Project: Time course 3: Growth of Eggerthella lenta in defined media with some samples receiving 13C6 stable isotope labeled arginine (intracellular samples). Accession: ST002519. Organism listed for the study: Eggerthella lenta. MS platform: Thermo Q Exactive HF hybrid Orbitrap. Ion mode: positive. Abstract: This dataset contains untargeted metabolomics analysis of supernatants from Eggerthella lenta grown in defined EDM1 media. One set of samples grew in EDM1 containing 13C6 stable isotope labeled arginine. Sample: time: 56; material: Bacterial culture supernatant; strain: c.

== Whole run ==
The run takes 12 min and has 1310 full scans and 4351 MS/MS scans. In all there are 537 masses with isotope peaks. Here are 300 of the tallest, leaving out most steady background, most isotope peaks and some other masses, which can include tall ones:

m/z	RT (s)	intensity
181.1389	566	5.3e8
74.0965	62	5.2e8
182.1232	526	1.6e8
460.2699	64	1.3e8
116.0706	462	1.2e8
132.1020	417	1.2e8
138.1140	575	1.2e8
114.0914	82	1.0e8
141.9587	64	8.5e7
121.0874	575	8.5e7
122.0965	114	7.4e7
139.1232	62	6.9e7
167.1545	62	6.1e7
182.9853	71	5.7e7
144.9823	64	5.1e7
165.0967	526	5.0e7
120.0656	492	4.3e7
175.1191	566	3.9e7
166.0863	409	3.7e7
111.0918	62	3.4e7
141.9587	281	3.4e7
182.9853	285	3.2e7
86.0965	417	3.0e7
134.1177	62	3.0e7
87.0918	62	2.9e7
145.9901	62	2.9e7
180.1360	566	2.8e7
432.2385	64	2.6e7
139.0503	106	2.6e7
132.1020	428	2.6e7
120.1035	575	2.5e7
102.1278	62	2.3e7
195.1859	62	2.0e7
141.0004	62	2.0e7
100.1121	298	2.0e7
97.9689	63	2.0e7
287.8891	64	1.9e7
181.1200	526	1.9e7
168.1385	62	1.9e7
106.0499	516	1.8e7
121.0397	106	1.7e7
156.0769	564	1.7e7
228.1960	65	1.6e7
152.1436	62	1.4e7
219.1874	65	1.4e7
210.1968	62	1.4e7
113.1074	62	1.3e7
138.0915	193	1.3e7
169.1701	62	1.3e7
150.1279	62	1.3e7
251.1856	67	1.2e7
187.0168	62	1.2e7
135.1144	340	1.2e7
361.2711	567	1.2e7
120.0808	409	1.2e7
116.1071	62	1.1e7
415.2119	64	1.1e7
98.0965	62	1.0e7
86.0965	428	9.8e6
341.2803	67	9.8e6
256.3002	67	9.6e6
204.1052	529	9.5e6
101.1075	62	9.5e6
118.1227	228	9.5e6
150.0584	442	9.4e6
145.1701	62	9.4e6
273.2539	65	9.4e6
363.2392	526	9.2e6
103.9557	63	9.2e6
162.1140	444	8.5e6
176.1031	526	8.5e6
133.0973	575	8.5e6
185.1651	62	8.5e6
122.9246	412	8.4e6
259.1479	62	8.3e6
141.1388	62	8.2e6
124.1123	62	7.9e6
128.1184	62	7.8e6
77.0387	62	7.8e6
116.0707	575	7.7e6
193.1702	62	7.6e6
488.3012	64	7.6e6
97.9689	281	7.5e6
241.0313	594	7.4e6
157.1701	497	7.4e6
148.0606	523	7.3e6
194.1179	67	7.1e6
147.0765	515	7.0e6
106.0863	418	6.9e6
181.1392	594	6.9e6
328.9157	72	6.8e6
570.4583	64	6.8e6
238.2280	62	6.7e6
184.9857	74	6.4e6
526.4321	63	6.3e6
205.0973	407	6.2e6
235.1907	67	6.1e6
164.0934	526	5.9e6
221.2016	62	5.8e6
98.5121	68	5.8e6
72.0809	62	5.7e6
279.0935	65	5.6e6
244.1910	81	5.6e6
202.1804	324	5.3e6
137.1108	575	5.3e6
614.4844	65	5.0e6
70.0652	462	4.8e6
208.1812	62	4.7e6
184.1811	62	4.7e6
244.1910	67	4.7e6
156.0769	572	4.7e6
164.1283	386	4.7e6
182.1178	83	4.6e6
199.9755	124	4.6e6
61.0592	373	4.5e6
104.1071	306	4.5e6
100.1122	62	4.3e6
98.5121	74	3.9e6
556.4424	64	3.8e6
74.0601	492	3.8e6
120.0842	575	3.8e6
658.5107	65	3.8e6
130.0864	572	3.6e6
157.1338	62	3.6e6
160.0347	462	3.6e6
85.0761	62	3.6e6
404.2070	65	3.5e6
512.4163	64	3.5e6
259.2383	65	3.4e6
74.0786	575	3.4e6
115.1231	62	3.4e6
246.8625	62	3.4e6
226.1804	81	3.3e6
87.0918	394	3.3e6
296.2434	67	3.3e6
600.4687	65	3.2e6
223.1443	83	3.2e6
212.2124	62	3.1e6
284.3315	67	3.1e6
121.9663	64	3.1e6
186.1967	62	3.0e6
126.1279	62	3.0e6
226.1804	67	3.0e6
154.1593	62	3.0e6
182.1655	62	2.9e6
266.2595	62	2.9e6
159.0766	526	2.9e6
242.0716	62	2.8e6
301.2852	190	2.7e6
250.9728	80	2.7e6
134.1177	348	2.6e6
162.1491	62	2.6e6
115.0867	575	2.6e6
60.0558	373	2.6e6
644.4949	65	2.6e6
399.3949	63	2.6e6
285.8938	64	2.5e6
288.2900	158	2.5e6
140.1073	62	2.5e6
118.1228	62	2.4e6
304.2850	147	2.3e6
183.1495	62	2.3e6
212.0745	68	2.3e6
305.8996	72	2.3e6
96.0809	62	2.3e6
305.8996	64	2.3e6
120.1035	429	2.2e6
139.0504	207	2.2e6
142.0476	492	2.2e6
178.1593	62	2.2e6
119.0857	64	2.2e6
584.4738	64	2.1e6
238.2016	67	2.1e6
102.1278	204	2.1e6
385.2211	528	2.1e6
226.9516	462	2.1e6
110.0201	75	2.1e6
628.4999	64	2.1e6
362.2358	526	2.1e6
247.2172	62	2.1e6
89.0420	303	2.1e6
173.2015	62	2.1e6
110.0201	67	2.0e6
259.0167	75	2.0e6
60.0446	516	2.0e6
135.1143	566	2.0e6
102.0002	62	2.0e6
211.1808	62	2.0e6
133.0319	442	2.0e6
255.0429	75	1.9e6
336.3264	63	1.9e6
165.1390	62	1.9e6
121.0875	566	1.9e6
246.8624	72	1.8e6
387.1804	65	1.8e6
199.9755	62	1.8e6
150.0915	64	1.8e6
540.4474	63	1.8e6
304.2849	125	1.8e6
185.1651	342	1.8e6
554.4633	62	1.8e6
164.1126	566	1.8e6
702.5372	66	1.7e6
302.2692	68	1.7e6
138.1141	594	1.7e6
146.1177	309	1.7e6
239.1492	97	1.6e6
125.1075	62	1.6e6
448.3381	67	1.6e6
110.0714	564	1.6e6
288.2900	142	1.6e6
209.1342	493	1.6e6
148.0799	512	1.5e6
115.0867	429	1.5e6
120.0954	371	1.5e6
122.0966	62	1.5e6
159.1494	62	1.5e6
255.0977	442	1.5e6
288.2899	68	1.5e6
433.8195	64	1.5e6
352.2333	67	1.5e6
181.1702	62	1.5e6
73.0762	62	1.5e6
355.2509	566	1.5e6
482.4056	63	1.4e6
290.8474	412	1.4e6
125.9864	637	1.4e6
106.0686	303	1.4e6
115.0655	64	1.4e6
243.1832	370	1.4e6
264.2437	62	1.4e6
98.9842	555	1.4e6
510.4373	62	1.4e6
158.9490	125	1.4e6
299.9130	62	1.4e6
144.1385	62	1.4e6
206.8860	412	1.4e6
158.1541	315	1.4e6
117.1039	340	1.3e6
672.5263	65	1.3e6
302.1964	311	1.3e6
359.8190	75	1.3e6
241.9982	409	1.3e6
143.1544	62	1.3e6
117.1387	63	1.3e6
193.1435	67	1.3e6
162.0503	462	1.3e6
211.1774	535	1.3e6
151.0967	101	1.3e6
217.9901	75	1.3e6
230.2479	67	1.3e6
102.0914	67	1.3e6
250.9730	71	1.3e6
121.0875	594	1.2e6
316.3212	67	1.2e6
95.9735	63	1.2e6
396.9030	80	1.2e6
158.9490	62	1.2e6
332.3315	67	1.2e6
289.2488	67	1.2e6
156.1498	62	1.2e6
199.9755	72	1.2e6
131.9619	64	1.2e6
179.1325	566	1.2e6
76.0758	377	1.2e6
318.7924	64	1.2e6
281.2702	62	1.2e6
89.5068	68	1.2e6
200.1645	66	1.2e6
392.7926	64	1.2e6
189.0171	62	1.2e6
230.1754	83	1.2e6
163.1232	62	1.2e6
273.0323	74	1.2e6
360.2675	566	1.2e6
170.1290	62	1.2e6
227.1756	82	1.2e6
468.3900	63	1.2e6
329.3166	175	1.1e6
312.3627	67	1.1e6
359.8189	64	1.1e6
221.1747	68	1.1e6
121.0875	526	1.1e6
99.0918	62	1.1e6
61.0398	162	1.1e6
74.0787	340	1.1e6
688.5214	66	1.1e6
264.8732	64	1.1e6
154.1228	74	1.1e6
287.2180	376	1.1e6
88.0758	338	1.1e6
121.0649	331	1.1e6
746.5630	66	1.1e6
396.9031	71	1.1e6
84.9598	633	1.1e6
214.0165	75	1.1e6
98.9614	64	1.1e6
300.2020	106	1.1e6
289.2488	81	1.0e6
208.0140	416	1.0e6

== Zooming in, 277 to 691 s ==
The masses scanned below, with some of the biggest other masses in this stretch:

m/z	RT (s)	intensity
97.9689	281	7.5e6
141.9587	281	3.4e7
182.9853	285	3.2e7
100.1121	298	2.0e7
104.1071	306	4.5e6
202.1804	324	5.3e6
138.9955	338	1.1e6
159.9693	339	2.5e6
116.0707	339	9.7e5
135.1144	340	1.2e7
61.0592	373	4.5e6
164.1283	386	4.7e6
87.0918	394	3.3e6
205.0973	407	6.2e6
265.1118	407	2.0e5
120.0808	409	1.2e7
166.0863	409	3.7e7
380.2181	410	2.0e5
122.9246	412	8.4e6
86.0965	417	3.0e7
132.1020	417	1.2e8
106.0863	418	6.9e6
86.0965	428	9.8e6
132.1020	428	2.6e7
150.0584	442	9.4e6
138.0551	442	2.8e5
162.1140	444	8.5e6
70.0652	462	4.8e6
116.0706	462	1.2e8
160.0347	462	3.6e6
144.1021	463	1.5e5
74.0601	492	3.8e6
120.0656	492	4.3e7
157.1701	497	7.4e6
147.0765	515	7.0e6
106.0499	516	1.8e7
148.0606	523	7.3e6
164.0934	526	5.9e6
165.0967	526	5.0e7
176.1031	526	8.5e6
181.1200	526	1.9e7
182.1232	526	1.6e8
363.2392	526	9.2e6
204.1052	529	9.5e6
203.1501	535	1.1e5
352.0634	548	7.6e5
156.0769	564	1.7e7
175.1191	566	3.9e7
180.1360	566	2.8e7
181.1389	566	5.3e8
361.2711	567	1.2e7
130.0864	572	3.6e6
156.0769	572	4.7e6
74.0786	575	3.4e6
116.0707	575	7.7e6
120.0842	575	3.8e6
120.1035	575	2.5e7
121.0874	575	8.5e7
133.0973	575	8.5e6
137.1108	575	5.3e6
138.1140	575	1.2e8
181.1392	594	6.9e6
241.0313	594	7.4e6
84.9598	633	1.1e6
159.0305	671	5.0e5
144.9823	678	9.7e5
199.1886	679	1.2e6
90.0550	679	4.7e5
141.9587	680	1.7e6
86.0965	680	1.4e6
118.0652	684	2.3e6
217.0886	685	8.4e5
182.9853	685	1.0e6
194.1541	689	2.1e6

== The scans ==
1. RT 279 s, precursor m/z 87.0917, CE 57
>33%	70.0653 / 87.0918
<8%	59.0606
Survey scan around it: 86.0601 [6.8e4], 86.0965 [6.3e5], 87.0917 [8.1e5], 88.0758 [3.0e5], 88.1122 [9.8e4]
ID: Tentatively Piperazine, C1CNCCN1 (C4H10N2, [M+H]+).
Candidates for C4H10N2 [M+H]+, with the chance of each: Piperazine, C1CNCCN1: 0.69; pyrrolidin-3-amine, NC1CCNC1: 0.04; not listed: 0.27
Peaks: 59.0606: C2H7N2+ (loss of C2H4); 70.0653: C4H8N+ (loss of NH3); 87.0918: precursor

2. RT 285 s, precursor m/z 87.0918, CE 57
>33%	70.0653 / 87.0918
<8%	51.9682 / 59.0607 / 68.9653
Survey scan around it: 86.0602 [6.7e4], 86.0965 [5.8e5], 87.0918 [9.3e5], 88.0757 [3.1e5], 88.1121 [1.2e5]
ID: Likely formula C4H10N2 ([M+H]+, ion C4H11N2+).
Peaks: 59.0607: C2H7N2+ (loss of C2H4); 70.0653: C4H8N+ (loss of NH3); 87.0918: precursor

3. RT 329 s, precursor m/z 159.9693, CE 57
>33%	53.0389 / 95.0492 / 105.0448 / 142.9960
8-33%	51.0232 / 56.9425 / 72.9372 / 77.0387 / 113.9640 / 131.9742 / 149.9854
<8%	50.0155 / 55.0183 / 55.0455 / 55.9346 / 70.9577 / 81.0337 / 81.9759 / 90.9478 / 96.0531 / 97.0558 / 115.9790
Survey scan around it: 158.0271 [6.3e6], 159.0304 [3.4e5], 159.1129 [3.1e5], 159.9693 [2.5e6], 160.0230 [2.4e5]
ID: Precursor loses CO to 131.9742, CH2O2 to 113.9640. No formula scored well. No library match.

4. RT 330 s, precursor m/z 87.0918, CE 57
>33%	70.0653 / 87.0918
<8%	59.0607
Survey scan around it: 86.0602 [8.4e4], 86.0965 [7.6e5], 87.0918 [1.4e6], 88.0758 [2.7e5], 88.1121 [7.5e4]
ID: Likely formula C4H10N2 ([M+H]+, ion C4H11N2+).
Peaks: 59.0607: C2H7N2+ (loss of C2H4); 70.0653: C4H8N+ (loss of NH3); 87.0918: precursor

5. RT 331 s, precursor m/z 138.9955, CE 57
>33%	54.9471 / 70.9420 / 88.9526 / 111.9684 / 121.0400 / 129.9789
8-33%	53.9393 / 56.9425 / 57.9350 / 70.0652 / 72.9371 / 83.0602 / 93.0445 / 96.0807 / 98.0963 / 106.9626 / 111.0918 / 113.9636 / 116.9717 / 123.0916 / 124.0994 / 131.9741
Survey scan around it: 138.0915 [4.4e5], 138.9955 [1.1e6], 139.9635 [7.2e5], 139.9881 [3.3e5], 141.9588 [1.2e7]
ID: Likely inorganic or metal-containing ion.

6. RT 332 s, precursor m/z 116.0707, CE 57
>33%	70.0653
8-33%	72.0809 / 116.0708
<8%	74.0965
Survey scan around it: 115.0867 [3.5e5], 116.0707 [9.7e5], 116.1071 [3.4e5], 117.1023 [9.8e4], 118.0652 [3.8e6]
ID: Likely formula C5H9NO2 ([M+H]+, ion C5H10NO2+). Class: Carboxylic acids and derivatives.
Candidates for C5H9NO2 [M+H]+, with the chance of each: Proline, O=C(O)C1CCCN1: 0.32; 3-amino-4,4-dimethyloxetan-2-one, CC1(C)OC(=O)C1N: 0.03; not listed: 0.65
Peaks: 70.0653: C4H8N+ (loss of CH2O2); 72.0809: C4H10N+ (loss of CO2); 116.0708: precursor

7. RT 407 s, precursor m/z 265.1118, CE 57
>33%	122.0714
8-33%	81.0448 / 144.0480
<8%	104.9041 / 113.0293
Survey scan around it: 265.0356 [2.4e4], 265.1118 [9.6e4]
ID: Ion formula C12H17N4OS+; adduct and structure open. Class: Diazines.
Peaks: 81.0448: C4H5N2+; 122.0714: C6H8N3+; 144.0480: C6H10NOS+

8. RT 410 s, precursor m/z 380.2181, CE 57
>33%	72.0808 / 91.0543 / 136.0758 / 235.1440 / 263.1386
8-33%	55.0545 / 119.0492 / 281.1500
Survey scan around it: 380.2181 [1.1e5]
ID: Likely formula C19H29N3O5 ([M+H]+, ion C19H30N3O5+).
Candidates for C19H29N3O5 [M+H]+, with the chance of each: Tyr-Val-Val, CC(C)C(NC(=O)C(NC(=O)C(N)Cc1ccc(O)cc1)C(C)C)C(=O)O: 0.43; not listed: 0.57
Peaks: 55.0545: C4H7+; 72.0808: C4H10N+; 91.0543: C7H7+; 119.0492: C8H7O+; 136.0758: C8H10NO+; 235.1440: C13H19N2O2+; 263.1386: C14H19N2O3+; 281.1500: C14H21N2O4+ (loss of C5H9NO)

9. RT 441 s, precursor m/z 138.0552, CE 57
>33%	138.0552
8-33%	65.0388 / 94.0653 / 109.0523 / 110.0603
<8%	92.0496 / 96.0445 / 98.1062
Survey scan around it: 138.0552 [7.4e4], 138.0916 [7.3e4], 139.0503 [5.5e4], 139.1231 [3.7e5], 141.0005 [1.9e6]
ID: Ion formula C7H8NO2+; adduct and structure open. Class: Pyridines and derivatives.
Peaks: 65.0388: C5H5+ (loss of C2H3NO2); 92.0496: C6H6N+ (loss of CH2O2); 94.0653: C6H8N+ (loss of CO2); 96.0445: C5H6NO+ (loss of C2H2O); 109.0523: C6H7NO+•; 110.0603: C6H8NO+ (loss of CO); 138.0552: precursor

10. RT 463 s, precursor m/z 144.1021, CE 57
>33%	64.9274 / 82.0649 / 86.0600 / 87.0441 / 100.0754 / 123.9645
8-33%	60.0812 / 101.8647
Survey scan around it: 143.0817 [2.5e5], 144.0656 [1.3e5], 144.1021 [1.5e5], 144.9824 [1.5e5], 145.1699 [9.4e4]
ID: Ion formula C7H14NO2+; adduct and structure open.
Peaks: 60.0812: C3H10N+ (loss of C4H4O2); 82.0649: C5H8N+ (loss of C2H6O2); 86.0600: C4H8NO+ (loss of C3H6O); 87.0441: C4H7O2+ (loss of C3H7N); 100.0754: C5H10NO+ (loss of C2H4O)

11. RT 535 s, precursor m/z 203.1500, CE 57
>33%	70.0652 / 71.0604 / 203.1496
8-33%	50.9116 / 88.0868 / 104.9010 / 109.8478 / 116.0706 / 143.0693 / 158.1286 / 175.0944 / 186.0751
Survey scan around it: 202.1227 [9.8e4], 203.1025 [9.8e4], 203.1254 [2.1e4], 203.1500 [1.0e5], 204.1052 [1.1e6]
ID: Likely formula C8H18N4O2 ([M+H]+, ion C8H19N4O2+).
Candidates for C8H18N4O2 [M+H]+, with the chance of each: Symmetric dimethylarginine, CN=C(NC)NCCCC(N)C(=O)O: 0.25; C[N+](C)=C(N)NCCCC(N)C(=O)[O-]: 0.06; not listed: 0.69
Peaks: 70.0652: C4H8N+; 71.0604: C3H7N2+; 88.0868: C3H10N3+; 116.0706: C5H10NO2+ (loss of C3H9N3); 158.1286: C7H16N3O+ (loss of CH3NO); 203.1496: precursor

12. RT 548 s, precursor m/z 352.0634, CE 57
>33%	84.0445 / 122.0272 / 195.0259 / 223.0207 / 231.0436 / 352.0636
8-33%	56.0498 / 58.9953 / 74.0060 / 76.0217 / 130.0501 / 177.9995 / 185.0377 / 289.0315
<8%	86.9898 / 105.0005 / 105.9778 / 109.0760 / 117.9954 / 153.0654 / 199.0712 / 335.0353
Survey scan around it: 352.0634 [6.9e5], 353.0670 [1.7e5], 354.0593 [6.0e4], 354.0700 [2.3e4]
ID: Ion formula C11H18N3O6S2+; adduct and structure open. Class: Carboxylic acids and derivatives.
Candidates, with the chance of each: NC(CCC(=O)NC(CSSCC(N)C(=O)O)C(=O)O)C(=O)O as [M+H-H2O]+: 0.19; NC(CCC(=O)NC1CSSCC(C(=O)O)NC1=O)C(=O)O as [M+H]+: 0.08; not listed: 0.73
Peaks: 56.0498: C3H6N+; 58.9953: C2H3S+; 74.0060: C2H4NS+; 76.0217: C2H6NS+; 84.0445: C4H6NO+; 86.9898: C3H3OS+; 105.0005: C3H5O2S+; 109.0760: C6H9N2+; 122.0272: C3H8NO2S+; 130.0501: C5H8NO3+; 153.0654: C7H9N2O2+; 177.9995: C5H8NO2S2+; 185.0377: C7H9N2O2S+; 195.0259: C5H11N2O2S2+; 199.0712: C8H11N2O4+; 223.0207: C6H11N2O3S2+; 231.0436: C8H11N2O4S+; 289.0315: C10H13N2O4S2+ (loss of CH5NO2); 352.0636: precursor

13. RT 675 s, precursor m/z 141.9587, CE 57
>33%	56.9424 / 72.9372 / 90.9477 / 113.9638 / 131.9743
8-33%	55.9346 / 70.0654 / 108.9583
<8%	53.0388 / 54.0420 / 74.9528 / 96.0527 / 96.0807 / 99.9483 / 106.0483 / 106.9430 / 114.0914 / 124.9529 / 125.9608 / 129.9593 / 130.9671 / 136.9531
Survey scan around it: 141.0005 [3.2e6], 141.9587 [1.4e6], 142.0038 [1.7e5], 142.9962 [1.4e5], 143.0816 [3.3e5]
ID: Likely inorganic or metal-containing ion.

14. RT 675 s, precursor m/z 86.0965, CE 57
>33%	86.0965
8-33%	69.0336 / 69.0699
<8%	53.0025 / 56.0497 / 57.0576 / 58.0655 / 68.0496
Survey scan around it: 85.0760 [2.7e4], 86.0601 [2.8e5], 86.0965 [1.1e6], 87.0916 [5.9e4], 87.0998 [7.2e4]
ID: Likely formula C5H11N ([M+H]+, ion C5H12N+).
Candidates for C5H11N [M+H]+, with the chance of each: pentan-2-imine, CCCC(C)=N: 0.07; Piperidine, C1CCNCC1: 0.07; not listed: 0.86
Peaks: 56.0497: C3H6N+ (loss of C2H6); 58.0655: C3H8N+ (loss of C2H4); 69.0699: C5H9+ (loss of NH3); 86.0965: precursor

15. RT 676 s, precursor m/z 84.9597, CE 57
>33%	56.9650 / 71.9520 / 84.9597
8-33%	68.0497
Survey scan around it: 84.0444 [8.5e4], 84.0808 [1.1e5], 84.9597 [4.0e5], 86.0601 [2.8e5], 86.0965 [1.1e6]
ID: Likely inorganic or metal-containing ion. A better scan would help confirm this.

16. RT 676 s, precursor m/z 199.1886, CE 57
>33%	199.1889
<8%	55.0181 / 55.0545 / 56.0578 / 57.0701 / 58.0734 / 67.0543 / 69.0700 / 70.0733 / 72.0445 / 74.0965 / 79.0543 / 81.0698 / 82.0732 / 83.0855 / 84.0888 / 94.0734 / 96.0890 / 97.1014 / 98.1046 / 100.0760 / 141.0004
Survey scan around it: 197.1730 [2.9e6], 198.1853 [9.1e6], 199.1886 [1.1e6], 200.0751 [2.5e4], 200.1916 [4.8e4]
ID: By mass alone: 74.0965 C4H12N+. No formula scored well. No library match.

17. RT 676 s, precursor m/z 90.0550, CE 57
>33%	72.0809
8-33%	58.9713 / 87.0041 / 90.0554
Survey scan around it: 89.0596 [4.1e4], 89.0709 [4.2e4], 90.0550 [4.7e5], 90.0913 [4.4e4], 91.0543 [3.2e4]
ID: Tentative composition C3H8NO2+. Much of the strong signal is not assigned to this ion.

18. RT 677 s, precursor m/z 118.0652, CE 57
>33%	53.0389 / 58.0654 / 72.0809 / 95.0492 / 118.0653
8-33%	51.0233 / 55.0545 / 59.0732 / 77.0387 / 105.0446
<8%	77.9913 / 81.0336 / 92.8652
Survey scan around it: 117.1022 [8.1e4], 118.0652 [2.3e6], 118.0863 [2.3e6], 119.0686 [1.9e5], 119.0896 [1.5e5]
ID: Ion formula C8H8N+; adduct and structure open. The spectrum may be mixed.

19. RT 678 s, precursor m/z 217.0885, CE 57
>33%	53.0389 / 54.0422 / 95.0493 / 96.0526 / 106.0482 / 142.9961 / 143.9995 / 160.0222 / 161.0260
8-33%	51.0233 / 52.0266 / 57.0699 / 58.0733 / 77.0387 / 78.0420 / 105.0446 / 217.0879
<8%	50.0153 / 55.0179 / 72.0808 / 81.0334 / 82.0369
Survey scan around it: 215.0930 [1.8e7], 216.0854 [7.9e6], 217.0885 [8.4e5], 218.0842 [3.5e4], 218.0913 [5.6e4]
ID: Likely magnesium adduct ion: MgC4H16N3O4Na+.

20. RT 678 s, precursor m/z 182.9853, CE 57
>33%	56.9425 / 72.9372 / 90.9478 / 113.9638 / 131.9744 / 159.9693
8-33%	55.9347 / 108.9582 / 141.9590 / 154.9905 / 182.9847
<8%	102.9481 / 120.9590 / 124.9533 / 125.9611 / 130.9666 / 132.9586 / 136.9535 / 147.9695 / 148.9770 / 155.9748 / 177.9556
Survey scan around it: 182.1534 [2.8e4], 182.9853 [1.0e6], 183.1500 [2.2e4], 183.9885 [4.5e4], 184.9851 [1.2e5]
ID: Likely inorganic or metal-containing ion.

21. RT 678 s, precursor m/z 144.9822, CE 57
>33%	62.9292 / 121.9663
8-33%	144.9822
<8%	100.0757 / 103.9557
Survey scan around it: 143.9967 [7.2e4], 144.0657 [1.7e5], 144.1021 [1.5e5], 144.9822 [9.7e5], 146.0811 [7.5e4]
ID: Likely inorganic or metal-containing ion.

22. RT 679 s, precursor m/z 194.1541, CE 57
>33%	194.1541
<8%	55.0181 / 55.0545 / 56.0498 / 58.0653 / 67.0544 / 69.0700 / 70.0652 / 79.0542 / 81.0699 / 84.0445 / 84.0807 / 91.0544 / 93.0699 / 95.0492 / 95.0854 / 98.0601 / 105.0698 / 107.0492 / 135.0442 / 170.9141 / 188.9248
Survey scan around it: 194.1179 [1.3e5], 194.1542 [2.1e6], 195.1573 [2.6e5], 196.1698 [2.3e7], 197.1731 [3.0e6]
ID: Ion formula C12H20NO+; adduct and structure open.
Peaks: 55.0181: C3H3O+; 55.0545: C4H7+; 56.0498: C3H6N+; 58.0653: C3H8N+; 67.0544: C5H7+; 69.0700: C5H9+; 70.0652: C4H8N+; 79.0542: C6H7+; 81.0699: C6H9+; 84.0445: C4H6NO+; 84.0807: C5H10N+; 91.0544: C7H7+; 93.0699: C7H9+; 95.0492: C6H7O+ (loss of C6H13N); 95.0854: C7H11+ (loss of C5H9NO); 98.0601: C5H8NO+ (loss of C7H12); 105.0698: C8H9+ (loss of C4H11NO); 107.0492: C7H7O+ (loss of C5H13N); 194.1541: precursor

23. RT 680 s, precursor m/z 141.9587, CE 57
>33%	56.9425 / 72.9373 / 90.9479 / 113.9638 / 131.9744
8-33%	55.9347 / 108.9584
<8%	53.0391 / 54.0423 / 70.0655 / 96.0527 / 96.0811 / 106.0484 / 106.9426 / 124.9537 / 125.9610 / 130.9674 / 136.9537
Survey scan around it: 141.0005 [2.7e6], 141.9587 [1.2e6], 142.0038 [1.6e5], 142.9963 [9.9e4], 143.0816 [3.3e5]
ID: Likely inorganic or metal-containing ion.

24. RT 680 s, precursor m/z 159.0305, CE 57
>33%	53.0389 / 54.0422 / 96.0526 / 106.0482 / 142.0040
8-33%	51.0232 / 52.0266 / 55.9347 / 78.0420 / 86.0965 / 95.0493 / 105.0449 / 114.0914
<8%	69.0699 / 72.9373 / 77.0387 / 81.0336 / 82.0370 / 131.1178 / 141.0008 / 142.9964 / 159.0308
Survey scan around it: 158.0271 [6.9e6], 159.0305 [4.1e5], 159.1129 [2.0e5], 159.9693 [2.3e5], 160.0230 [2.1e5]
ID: Ion formula C6H8NO2S+; adduct and structure open. The selected precursor is its M+1 isotope peak.

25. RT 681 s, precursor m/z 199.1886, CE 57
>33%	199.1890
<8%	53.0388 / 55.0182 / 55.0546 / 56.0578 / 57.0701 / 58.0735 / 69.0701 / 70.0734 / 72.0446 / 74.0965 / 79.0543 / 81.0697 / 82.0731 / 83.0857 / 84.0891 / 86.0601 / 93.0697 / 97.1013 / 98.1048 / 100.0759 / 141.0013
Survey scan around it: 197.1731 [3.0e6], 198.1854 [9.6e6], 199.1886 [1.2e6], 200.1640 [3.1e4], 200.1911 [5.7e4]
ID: By mass alone: 74.0965 C4H12N+. No formula scored well. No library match.

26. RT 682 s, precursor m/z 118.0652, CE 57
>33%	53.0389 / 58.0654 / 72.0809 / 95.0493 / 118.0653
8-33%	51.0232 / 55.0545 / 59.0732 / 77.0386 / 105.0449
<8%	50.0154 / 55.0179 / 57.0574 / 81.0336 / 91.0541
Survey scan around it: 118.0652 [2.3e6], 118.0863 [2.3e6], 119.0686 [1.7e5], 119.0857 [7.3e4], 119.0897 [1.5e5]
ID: Ion formula C8H8N+; adduct and structure open. The spectrum may be mixed.

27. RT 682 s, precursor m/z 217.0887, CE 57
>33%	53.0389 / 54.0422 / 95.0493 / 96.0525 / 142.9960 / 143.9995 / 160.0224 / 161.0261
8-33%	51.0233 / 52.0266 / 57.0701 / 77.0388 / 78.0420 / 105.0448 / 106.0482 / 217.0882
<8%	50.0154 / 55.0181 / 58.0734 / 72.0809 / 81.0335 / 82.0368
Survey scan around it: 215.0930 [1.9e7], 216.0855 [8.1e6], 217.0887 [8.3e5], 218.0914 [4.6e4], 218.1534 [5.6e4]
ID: Likely magnesium adduct ion: MgC4H16N3O4Na+.

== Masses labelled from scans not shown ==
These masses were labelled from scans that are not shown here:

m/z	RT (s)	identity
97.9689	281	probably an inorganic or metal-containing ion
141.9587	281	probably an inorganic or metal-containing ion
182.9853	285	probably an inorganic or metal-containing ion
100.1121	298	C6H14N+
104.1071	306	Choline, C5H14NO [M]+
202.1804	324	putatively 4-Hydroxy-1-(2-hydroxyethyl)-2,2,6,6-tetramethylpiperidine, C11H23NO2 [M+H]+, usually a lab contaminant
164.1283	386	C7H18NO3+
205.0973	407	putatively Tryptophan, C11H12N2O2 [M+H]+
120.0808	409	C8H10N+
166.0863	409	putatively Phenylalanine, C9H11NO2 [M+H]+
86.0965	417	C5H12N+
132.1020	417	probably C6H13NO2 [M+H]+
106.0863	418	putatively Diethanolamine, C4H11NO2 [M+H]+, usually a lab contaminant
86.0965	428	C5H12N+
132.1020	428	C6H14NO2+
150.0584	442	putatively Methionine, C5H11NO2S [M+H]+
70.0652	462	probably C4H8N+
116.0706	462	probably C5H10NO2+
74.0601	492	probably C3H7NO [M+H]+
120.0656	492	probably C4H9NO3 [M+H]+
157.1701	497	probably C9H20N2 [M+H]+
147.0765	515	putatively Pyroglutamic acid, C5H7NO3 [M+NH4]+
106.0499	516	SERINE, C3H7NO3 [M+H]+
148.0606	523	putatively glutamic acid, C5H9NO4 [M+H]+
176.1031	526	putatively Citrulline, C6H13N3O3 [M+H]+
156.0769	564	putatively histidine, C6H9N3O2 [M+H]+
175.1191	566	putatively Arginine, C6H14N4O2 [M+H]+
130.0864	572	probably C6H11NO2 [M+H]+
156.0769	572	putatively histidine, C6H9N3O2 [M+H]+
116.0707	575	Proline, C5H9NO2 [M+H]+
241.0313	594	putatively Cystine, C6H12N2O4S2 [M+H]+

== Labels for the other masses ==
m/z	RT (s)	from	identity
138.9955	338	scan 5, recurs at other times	probably an inorganic or metal-containing ion (perhaps background, or a peak's tail)
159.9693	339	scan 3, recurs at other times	unassigned (perhaps background, or a peak's tail)
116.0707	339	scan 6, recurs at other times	probably C5H9NO2 [M+H]+ (perhaps background, or a peak's tail)
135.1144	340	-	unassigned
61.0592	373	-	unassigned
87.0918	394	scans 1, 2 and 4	tentatively Piperazine, C4H10N2 [M+H]+
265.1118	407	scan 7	C12H17N4OS+
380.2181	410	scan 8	probably C19H29N3O5 [M+H]+
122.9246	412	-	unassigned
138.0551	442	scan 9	C7H8NO2+
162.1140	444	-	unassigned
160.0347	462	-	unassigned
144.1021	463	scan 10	C7H14NO2+
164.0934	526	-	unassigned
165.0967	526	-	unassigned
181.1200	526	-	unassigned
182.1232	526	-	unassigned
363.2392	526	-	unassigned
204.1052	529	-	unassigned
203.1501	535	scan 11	probably C8H18N4O2 [M+H]+
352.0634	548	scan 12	C11H18N3O6S2+
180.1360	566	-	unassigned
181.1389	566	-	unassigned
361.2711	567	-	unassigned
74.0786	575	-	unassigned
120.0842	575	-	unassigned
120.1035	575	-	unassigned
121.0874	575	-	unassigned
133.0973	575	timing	probably [M+NH4]+ of the molecule that gives 116.0707 (Proline)
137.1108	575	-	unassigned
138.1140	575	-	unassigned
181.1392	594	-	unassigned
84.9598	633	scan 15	probably an inorganic or metal-containing ion
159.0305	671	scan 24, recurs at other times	perhaps an isotope peak of C6H8NO2S+ (perhaps background, or a peak's tail)
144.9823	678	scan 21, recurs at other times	probably an inorganic or metal-containing ion (perhaps background, or a peak's tail)
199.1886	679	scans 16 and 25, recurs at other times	unassigned (perhaps background, or a peak's tail)
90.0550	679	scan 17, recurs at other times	tentatively C3H8NO2+ (the spectrum may be mixed) (perhaps background, or a peak's tail)
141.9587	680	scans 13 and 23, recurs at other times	probably an inorganic or metal-containing ion (perhaps background, or a peak's tail)
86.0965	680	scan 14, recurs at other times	probably C5H11N [M+H]+ (perhaps background, or a peak's tail)
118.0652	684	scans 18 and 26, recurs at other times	probably C8H8N+ (the spectrum may be mixed) (perhaps background, or a peak's tail)
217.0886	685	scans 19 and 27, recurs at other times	probably a magnesium adduct ion (perhaps background, or a peak's tail)
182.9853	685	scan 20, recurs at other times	probably an inorganic or metal-containing ion (perhaps background, or a peak's tail)
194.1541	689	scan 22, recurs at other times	C12H20NO+ (perhaps background, or a peak's tail)

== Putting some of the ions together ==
- At 575 s, 2 masses probably come from one molecule, Proline (C5H9NO2): 116.0707 [M+H]+ and 133.0973 [M+NH4]+.